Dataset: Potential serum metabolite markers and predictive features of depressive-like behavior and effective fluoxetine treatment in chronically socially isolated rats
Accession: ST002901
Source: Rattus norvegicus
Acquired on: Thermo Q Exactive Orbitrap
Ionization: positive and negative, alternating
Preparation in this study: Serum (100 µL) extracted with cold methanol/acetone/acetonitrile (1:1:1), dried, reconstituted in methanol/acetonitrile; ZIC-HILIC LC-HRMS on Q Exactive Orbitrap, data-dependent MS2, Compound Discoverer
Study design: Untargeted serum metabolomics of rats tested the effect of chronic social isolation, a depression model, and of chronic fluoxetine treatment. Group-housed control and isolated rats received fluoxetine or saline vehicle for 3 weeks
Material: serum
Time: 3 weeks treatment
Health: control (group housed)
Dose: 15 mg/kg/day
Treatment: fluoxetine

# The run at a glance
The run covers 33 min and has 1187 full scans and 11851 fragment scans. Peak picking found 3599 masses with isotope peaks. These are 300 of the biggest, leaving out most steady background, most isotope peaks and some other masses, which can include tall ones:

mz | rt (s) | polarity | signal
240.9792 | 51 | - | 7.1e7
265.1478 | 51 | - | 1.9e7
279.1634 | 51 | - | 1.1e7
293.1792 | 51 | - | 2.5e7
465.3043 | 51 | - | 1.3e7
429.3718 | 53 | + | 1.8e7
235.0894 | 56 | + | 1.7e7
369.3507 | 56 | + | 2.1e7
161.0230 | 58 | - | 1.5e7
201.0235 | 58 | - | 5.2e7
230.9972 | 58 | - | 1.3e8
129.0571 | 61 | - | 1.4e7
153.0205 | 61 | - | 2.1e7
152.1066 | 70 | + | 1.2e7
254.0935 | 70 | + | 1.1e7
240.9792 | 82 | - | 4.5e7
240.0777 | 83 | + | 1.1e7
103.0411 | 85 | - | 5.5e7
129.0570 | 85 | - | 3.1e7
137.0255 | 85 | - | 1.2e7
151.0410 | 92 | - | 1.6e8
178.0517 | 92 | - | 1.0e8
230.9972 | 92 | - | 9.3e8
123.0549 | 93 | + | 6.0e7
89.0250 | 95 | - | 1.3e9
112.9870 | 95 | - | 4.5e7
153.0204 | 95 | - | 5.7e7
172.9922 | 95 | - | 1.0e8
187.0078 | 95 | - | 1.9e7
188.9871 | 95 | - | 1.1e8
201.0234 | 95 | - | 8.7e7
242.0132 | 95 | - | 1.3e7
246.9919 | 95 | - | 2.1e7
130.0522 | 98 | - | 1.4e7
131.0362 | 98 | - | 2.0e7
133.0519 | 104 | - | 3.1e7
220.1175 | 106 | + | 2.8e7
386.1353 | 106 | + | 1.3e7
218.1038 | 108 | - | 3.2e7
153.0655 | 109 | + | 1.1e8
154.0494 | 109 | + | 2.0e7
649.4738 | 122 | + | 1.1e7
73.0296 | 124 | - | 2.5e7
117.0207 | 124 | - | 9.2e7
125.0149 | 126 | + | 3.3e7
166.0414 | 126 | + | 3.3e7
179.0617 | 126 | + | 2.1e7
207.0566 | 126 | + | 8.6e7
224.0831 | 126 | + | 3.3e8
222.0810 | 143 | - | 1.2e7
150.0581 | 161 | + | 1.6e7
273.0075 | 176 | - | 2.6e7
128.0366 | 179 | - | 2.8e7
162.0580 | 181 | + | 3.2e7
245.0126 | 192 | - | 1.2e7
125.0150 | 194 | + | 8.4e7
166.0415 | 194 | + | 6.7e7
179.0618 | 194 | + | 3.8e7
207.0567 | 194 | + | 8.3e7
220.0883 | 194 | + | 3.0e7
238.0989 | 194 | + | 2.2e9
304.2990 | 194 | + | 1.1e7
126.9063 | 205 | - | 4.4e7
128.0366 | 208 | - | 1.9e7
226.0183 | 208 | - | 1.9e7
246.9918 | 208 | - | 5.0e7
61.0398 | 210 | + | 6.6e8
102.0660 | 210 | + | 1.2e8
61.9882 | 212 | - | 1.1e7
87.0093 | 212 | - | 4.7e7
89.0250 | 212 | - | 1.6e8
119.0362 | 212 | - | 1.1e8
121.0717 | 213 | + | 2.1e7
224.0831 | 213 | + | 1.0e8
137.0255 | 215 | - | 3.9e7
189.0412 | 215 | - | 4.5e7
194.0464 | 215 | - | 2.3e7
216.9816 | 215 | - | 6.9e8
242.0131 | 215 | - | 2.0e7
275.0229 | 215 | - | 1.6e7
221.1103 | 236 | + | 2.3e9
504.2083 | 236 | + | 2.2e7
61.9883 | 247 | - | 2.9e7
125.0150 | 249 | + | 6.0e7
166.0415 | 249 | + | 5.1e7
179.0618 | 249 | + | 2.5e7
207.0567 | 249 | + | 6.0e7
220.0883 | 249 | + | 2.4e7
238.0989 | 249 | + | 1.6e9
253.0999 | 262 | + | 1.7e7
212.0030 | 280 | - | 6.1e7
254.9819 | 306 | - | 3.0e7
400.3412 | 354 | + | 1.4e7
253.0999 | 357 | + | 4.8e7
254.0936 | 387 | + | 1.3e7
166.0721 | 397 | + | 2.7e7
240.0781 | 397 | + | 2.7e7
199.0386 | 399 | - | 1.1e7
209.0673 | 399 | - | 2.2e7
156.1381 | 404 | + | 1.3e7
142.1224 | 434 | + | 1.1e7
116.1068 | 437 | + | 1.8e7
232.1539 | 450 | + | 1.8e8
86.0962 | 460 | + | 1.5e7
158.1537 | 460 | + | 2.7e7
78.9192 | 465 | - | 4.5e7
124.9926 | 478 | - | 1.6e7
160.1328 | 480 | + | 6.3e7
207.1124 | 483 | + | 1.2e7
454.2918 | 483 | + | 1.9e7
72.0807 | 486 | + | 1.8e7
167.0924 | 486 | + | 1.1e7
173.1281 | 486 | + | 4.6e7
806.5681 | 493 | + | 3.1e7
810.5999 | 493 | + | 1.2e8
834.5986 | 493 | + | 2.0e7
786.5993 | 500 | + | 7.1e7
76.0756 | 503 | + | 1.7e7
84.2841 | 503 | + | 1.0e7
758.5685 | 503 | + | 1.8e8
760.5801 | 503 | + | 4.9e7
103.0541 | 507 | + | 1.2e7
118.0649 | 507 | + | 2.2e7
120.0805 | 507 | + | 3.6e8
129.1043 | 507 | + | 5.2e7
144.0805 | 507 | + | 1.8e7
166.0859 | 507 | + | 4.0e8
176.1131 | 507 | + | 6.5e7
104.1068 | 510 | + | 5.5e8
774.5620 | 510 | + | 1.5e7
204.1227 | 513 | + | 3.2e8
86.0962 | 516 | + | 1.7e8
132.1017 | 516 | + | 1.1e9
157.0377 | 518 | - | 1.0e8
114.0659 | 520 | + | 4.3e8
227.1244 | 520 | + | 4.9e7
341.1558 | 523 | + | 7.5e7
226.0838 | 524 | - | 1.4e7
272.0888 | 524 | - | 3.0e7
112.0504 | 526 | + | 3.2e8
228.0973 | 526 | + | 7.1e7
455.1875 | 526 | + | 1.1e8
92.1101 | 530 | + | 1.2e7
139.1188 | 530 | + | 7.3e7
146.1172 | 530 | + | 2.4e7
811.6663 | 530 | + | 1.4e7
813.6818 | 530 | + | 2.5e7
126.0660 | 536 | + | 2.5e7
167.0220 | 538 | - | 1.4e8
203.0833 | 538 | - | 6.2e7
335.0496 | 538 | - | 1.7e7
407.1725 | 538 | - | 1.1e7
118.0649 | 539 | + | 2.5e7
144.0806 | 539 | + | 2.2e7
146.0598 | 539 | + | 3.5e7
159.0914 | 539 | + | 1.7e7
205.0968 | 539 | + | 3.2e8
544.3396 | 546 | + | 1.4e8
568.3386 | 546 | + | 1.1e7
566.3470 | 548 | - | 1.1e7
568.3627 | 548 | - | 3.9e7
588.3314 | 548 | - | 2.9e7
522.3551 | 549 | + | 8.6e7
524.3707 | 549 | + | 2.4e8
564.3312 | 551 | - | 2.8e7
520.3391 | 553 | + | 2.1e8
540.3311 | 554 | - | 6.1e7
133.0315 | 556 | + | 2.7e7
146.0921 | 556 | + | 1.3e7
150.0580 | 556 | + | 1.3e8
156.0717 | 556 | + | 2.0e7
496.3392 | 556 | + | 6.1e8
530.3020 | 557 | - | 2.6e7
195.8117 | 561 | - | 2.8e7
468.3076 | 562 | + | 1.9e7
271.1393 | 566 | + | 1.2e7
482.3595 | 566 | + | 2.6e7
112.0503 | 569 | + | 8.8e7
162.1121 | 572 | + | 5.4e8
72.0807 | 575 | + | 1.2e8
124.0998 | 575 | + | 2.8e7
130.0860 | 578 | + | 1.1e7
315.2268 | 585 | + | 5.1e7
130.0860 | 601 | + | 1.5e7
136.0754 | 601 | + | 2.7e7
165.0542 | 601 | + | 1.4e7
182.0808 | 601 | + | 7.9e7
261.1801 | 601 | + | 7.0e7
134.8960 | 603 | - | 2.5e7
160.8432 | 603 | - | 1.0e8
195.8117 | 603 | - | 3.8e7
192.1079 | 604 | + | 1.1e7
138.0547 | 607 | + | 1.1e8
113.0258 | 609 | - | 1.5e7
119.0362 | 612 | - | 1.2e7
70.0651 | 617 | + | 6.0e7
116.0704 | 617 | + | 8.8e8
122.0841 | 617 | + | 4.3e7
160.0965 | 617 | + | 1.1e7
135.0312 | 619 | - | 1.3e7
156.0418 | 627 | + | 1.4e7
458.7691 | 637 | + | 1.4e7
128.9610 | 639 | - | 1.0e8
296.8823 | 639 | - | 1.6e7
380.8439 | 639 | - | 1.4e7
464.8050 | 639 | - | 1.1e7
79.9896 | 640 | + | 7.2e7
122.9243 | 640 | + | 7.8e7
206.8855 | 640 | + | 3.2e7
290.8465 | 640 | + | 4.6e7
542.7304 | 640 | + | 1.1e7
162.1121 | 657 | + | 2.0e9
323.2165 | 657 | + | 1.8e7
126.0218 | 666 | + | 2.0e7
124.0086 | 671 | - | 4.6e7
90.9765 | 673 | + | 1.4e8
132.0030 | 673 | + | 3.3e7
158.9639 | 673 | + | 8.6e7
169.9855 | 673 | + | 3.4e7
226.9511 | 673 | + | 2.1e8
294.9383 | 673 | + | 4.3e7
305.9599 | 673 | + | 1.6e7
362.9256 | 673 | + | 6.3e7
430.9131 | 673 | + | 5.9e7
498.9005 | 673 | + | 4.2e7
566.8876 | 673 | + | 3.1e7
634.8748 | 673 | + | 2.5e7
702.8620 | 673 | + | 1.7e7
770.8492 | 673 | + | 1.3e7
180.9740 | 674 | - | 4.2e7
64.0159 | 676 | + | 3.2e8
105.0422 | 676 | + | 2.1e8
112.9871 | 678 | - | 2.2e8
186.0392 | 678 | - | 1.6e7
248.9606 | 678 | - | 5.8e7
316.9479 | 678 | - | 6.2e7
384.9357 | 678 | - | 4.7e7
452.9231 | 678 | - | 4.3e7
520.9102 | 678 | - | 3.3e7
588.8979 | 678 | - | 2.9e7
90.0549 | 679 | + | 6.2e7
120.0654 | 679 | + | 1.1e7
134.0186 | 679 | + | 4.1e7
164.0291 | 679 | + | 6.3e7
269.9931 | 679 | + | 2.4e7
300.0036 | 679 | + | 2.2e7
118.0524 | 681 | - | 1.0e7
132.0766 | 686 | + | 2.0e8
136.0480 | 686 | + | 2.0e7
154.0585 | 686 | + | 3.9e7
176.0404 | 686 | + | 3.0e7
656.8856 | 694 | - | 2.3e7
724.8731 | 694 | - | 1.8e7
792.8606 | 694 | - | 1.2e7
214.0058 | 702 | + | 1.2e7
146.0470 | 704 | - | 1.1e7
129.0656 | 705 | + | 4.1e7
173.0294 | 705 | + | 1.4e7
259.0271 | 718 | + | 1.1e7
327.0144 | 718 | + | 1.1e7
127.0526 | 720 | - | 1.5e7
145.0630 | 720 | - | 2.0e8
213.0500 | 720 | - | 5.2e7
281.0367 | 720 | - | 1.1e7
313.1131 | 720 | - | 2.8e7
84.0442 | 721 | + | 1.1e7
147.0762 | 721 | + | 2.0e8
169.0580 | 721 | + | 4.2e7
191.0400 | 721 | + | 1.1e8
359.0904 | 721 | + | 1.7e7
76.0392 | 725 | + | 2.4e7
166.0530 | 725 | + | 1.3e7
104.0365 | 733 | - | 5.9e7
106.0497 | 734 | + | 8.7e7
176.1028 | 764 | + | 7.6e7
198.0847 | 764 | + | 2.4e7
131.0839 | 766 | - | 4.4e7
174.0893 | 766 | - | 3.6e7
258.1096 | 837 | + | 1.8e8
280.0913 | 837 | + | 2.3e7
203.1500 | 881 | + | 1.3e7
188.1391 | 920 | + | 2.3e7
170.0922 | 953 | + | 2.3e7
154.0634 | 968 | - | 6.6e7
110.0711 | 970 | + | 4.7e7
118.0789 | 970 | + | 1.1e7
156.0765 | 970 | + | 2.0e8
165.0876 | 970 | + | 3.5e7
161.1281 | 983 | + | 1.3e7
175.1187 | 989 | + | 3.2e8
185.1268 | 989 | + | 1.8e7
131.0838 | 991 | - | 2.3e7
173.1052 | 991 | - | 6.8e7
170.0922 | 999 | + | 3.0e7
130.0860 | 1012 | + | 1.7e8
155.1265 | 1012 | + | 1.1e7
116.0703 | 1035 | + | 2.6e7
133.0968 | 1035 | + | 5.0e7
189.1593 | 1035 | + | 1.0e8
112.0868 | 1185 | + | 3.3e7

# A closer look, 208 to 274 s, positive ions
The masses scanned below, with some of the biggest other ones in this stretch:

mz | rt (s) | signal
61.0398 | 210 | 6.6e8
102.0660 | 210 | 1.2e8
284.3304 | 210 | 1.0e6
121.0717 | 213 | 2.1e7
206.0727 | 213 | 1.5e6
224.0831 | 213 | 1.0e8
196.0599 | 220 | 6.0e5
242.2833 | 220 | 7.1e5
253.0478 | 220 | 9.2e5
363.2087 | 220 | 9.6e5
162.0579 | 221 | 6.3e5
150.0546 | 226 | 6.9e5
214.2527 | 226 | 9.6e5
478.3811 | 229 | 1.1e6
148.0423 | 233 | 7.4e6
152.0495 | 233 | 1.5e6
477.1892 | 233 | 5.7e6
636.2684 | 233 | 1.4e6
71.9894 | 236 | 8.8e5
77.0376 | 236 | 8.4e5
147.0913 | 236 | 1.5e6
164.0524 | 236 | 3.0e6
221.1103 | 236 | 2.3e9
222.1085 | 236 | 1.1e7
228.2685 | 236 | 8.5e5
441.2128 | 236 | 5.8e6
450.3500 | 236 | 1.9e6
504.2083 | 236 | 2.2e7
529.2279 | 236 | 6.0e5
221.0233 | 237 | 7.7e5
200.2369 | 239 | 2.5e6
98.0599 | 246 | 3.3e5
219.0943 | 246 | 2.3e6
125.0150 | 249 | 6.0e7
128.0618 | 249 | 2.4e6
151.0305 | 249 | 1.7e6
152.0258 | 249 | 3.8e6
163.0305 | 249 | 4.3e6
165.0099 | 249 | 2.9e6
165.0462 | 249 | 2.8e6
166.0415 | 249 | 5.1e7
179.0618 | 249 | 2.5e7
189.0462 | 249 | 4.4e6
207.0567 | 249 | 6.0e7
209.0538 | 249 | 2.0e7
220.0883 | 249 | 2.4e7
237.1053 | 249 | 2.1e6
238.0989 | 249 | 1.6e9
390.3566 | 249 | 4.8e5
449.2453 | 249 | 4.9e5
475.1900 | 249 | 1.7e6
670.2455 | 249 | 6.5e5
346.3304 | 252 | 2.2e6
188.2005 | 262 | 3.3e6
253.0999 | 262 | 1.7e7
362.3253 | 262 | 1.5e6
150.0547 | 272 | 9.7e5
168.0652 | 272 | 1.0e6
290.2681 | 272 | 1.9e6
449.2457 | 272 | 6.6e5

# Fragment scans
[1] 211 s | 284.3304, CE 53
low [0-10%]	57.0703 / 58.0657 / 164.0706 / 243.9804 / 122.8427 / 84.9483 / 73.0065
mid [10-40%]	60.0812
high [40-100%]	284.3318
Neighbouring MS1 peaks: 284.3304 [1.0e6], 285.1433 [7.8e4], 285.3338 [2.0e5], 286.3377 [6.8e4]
[M]+ of C19H42N; probably cetrimonium, CCCCCCCCCCCCCCCC[N+](C)(C)C or a near isomer. Likely class: Organonitrogen compounds.

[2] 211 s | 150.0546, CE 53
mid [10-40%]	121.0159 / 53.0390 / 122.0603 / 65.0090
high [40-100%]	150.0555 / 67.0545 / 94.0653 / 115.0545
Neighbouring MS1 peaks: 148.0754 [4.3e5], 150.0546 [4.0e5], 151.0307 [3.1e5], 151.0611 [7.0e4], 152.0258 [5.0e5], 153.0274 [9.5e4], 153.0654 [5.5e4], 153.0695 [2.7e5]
Losses from the precursor: CO to 122.0603. Likely Pyridoxal, Cc1ncc(CO)c(C=O)c1O (C8H9NO3, [M+H-H2O]+). Likely class: Pyridines and derivatives.
Candidates for C8H9NO3 [M+H-H2O]+, with the chance of each: Pyridoxal, Cc1ncc(CO)c(C=O)c1O: 0.72 | none of these: 0.28

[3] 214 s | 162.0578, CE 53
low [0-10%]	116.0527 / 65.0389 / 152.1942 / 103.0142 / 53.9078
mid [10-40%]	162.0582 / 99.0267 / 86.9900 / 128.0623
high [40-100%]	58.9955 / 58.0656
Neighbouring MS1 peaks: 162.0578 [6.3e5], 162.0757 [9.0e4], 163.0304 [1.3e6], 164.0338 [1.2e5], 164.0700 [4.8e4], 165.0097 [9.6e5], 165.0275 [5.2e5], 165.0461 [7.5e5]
Likely formula C6H11NO2S ([M+H]+, ion C6H12NO2S+).
Candidates for C6H11NO2S [M+H]+, with the chance of each: CC1(C)NC(C(=O)O)CS1: 0.29 | 2-ethyl-1,3-thiazolidine-4-carboxylic acid, CCC1NC(C(=O)O)CS1: 0.24 | 6-methylthiomorpholine-3-carboxylic acid, CC1CNC(C(=O)O)CS1: 0.04 | none of these: 0.43

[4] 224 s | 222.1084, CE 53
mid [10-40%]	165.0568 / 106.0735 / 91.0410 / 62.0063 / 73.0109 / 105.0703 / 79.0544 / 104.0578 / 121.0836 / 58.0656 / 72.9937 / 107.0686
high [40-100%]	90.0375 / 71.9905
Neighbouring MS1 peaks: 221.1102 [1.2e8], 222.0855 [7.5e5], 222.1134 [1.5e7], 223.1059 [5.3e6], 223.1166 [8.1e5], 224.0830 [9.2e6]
Not annotated. The spectrum may be mixed.

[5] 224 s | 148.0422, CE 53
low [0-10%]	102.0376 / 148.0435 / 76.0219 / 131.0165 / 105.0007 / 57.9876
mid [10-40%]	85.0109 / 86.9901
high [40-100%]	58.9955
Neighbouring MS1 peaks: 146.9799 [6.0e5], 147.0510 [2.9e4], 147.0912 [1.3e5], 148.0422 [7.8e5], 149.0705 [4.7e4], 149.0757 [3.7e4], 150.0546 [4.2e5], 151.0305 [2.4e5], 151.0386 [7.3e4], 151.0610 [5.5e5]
The ion is C5H10NO2S+. Likely class: Carboxylic acids and derivatives.

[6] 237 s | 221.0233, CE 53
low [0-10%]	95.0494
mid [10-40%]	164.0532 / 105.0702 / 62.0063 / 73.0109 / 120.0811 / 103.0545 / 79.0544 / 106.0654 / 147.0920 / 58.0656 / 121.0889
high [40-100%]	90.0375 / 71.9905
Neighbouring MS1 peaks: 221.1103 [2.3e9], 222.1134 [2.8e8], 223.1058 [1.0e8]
Unassigned. The spectrum may be mixed.

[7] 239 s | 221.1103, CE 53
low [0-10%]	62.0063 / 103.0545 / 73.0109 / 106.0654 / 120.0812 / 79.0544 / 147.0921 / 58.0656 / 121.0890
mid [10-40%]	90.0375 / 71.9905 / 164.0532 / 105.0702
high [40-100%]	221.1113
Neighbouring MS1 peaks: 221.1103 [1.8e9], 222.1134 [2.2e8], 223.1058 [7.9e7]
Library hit: Xylazine; C12H16N2S; [M+H]+; Cc1cccc(C)c1NC1=NCCCS1.

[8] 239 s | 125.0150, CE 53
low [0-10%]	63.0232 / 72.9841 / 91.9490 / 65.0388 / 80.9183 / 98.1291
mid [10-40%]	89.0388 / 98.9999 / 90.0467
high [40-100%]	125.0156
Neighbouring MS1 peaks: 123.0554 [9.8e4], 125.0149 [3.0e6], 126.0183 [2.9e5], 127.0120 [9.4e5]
The ion is C7H6Cl+.

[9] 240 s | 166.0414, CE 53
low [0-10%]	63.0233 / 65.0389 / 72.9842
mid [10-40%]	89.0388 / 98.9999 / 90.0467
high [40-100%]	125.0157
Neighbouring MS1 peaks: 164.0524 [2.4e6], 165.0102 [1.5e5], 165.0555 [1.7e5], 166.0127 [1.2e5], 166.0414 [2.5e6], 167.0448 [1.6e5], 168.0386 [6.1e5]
The ion is C9H9ClN+. Likely class: Benzene and substituted derivatives.

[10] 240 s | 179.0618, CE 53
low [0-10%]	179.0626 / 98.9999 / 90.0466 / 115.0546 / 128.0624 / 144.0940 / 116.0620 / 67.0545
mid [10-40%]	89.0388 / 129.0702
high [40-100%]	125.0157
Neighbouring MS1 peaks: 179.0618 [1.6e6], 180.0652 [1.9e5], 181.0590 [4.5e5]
The ion is C11H12Cl+. Likely class: Benzene and substituted derivatives.

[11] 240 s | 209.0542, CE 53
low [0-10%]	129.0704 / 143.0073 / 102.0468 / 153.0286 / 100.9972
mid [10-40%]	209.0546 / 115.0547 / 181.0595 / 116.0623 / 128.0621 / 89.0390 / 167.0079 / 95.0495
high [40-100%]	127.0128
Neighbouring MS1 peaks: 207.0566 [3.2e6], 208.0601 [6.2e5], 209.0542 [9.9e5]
Precursor ion composition C9H12ClF2O+; no structure assigned.

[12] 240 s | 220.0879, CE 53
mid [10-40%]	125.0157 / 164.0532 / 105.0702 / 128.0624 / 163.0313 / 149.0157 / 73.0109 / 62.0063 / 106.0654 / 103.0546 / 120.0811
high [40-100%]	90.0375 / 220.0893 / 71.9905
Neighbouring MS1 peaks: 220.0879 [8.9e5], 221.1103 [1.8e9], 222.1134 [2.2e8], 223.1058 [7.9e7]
Unknown.

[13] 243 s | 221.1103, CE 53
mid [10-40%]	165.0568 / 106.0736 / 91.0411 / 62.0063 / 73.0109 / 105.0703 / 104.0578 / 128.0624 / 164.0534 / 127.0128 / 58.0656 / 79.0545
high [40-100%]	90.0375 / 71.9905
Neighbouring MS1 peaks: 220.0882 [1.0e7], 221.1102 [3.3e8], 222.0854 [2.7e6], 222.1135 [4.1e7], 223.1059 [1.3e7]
[M+H]+ of C12H16N2S: Xylazine, Cc1cccc(C)c1NC1=NCCCS1. Likely class: Benzene and substituted derivatives.
Candidates for C12H16N2S [M+H]+, with the chance of each: Xylazine, Cc1cccc(C)c1NC1=NCCCS1: 0.93 | none of these: 0.07

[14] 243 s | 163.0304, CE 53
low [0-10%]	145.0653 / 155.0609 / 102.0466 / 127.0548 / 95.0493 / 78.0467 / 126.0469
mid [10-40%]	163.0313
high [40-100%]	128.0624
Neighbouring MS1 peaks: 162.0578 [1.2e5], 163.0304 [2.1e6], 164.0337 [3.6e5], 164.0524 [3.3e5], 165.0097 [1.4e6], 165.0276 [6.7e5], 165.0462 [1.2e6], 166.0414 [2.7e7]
Likely formula C10H7Cl ([M+H]+, ion C10H8Cl+).

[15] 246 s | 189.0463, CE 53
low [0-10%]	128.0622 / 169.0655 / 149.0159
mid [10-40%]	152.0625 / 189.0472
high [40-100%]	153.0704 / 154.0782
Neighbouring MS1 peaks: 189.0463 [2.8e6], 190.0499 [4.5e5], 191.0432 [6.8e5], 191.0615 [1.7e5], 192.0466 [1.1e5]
The ion is C12H10Cl+.

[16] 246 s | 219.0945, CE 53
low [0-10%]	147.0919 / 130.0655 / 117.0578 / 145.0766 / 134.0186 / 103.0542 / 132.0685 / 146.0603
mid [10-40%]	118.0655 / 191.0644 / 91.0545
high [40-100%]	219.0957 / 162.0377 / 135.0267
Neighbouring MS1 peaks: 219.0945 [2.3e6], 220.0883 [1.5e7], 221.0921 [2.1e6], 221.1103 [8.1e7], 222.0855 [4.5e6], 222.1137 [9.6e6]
Likely formula C12H14N2S ([M+H]+, ion C12H15N2S+).

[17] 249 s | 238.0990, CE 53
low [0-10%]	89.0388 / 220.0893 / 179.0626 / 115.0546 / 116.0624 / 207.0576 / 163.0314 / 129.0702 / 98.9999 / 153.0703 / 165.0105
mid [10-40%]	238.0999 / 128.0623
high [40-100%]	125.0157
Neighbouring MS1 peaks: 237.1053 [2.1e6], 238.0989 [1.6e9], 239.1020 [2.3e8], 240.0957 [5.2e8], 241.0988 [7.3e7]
Level 2: Ketamine | C13H16ClNO | [M+H]+ | O=C1CCCCC1(NC)c1ccccc1Cl. Class: Benzenoids / Benzene and substituted derivatives.

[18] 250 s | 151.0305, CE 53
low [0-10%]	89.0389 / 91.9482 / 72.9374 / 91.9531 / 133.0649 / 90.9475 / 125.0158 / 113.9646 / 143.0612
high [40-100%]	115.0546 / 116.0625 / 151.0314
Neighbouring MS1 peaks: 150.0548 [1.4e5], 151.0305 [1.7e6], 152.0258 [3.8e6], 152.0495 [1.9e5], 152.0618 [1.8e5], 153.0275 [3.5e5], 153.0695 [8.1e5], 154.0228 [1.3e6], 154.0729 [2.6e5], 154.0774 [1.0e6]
The ion is C9H8Cl+.

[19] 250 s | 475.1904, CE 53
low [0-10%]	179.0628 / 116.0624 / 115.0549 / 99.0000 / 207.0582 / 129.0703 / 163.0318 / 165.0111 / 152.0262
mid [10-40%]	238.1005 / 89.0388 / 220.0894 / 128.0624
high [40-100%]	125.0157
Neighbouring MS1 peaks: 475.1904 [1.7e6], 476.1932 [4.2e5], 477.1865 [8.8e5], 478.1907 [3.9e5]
Appears at about the same time as scan 17, and the two masses fit one molecule, C13H16ClNO, as [M+H]+ there and [2M+H]+ here. Likely Ketamine, CNC1(c2ccccc2Cl)CCCCC1=O (C13H16ClNO, [2M+H]+). Likely class: Benzene and substituted derivatives. Another ion of the same compound would help confirm this.

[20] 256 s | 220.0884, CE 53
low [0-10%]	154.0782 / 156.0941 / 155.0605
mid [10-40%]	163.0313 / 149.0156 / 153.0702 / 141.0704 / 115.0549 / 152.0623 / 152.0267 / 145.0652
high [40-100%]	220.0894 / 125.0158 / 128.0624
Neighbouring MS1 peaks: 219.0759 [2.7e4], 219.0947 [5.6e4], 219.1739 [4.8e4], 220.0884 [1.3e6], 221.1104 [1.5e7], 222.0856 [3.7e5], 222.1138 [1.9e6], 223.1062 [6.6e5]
Appears at about the same time as scan 17, and the two masses fit one molecule, C13H16ClNO, as [M+H]+ there and [M+H-H2O]+ here. That would make the ion C13H15ClN+.

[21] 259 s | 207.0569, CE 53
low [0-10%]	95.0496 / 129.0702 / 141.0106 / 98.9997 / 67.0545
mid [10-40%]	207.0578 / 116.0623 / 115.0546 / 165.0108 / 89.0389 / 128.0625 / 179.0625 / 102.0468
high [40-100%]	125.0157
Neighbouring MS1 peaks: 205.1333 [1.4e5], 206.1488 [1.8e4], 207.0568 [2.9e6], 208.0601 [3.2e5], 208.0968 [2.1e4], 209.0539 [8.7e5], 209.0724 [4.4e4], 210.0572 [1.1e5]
The ion is C12H12ClO+.

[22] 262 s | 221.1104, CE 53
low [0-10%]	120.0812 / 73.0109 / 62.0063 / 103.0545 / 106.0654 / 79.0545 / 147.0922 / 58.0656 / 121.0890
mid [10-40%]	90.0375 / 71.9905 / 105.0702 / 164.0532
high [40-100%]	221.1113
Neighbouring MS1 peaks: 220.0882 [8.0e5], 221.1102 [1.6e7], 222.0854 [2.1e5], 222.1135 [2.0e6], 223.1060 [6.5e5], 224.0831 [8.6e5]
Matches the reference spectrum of Xylazine. Formula C12H16N2S, ion [M+H]+, structure Cc1cccc(C)c1NC1=NCCCS1.

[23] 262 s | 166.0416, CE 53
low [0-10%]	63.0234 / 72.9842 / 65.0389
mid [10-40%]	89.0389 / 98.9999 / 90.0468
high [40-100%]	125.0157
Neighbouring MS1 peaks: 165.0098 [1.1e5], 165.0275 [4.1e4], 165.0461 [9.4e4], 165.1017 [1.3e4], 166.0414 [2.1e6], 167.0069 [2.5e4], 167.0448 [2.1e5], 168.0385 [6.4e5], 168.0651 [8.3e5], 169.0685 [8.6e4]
The ion is C9H9ClN+. Likely class: Benzene and substituted derivatives.

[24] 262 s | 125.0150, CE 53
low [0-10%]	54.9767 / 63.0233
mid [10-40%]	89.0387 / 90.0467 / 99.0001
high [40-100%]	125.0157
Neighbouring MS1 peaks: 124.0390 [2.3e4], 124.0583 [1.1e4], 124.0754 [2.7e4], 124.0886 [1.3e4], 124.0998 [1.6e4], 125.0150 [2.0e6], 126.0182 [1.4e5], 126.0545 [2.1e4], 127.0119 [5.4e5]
This mass peaks at the same time as that of scan 17, which has this ion among its fragments, so it may be a piece formed before the scan. From this scan alone: The ion is C7H6Cl+.

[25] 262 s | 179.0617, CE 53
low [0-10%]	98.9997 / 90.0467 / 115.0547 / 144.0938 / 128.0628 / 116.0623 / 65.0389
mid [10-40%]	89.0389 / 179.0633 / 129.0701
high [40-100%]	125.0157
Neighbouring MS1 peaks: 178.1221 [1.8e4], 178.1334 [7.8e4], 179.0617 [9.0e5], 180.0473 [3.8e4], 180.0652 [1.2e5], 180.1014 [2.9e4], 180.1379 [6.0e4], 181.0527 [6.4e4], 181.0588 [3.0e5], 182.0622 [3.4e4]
Appears at about the same time as scan 21, which has this ion among its fragments, so it may be a piece broken off in the ion source. Without that clue: The ion is C11H12Cl+. Likely class: Benzene and substituted derivatives. May be an in-source fragment.

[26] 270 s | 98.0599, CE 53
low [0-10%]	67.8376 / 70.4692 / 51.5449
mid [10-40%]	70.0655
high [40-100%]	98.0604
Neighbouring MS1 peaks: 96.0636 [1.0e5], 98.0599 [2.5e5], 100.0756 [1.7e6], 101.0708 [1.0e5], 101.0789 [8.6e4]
Losses from the precursor: CO to 70.0655. The ion is C5H8NO+. This scan alone may not settle the call.

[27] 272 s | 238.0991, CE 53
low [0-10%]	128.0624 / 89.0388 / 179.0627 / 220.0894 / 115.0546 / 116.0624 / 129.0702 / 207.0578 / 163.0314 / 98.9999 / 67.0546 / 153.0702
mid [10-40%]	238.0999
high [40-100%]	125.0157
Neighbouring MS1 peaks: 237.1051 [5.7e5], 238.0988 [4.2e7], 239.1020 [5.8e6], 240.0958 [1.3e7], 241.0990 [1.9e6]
Level 2: Ketamine | C13H16ClNO | [M+H]+ | CNC1(c2ccccc2Cl)CCCCC1=O. Compound class: Benzene and substituted derivatives.

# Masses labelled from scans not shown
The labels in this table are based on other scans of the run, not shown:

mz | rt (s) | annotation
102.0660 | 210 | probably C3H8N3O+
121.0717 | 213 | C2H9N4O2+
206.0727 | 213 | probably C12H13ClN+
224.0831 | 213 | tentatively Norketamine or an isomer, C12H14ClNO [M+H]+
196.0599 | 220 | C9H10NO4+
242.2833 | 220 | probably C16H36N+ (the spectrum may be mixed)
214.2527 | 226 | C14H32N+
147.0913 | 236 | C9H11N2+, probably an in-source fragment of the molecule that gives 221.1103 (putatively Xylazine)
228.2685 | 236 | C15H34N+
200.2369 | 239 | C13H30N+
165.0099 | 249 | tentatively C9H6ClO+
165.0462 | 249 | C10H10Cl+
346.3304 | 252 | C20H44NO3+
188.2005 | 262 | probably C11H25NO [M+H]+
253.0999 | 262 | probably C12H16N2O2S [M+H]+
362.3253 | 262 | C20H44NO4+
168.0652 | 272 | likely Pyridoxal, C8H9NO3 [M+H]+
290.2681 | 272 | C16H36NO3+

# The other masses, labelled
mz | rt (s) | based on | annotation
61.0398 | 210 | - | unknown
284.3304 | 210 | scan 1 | likely cetrimonium or an isomer, C19H42N [M]+, usually a lab contaminant
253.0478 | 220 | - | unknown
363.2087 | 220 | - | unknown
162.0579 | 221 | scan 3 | probably C6H11NO2S [M+H]+
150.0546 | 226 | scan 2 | likely Pyridoxal, C8H9NO3 [M+H-H2O]+
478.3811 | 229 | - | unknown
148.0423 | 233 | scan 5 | C5H10NO2S+
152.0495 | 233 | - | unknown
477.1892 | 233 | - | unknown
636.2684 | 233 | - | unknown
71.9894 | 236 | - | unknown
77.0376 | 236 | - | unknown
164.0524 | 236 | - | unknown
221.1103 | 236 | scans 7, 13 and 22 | putatively Xylazine, C12H16N2S [M+H]+
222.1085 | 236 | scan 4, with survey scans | probably an isotope peak of 221.1103
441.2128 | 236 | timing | probably [2M+H]+ of the molecule that gives 221.1103 (putatively Xylazine)
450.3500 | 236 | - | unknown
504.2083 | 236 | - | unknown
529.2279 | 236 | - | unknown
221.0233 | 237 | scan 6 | unknown
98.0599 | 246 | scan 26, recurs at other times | probably C5H8NO+ (perhaps background, or a peak's tail)
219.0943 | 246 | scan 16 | probably C12H14N2S [M+H]+
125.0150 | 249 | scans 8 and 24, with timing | C7H6Cl+, probably an in-source fragment of the molecule that gives 238.0989 (putatively Ketamine)
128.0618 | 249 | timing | probably an in-source fragment of the molecule that gives 238.0989 (putatively Ketamine)
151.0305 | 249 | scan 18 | C9H8Cl+
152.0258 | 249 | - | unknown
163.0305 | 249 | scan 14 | probably C10H7Cl [M+H]+
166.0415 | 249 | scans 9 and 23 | C9H9ClN+
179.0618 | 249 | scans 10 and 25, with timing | C11H12Cl+, probably an in-source fragment of the molecule that gives 207.0567 (C12H12ClO+)
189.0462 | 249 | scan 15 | C12H10Cl+
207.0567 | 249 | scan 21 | C12H12ClO+
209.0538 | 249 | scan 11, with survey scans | probably an isotope peak of 207.0567, and not the ion that its scan alone suggests
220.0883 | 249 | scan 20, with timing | probably [M+H-H2O]+ of the molecule that gives 238.0989 (putatively Ketamine)
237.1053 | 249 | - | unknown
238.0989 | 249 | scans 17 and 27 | putatively Ketamine, C13H16ClNO [M+H]+
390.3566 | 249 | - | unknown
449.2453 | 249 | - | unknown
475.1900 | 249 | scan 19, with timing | probably [2M+H]+ of the molecule that gives 238.0989 (putatively Ketamine)
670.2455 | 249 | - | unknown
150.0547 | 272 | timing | probably [M+H-H2O]+ of the molecule that gives 168.0652 (likely Pyridoxal)
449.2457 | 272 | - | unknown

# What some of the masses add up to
- At 236 s, 3 masses probably come from one molecule, putatively Xylazine (C12H16N2S): 221.1103 [M+H]+, 441.2128 [2M+H]+ and 147.0913 fragment.
- At 249 s, 5 masses probably come from one molecule, putatively Ketamine (C13H16ClNO): 238.0989 [M+H]+, 220.0883 [M+H-H2O]+, 475.1900 [2M+H]+, 125.0150 fragment and 128.0618 fragment.
- At 272 s, 2 masses probably come from one molecule, likely Pyridoxal (C8H9NO3): 168.0652 [M+H]+ and 150.0547 [M+H-H2O]+.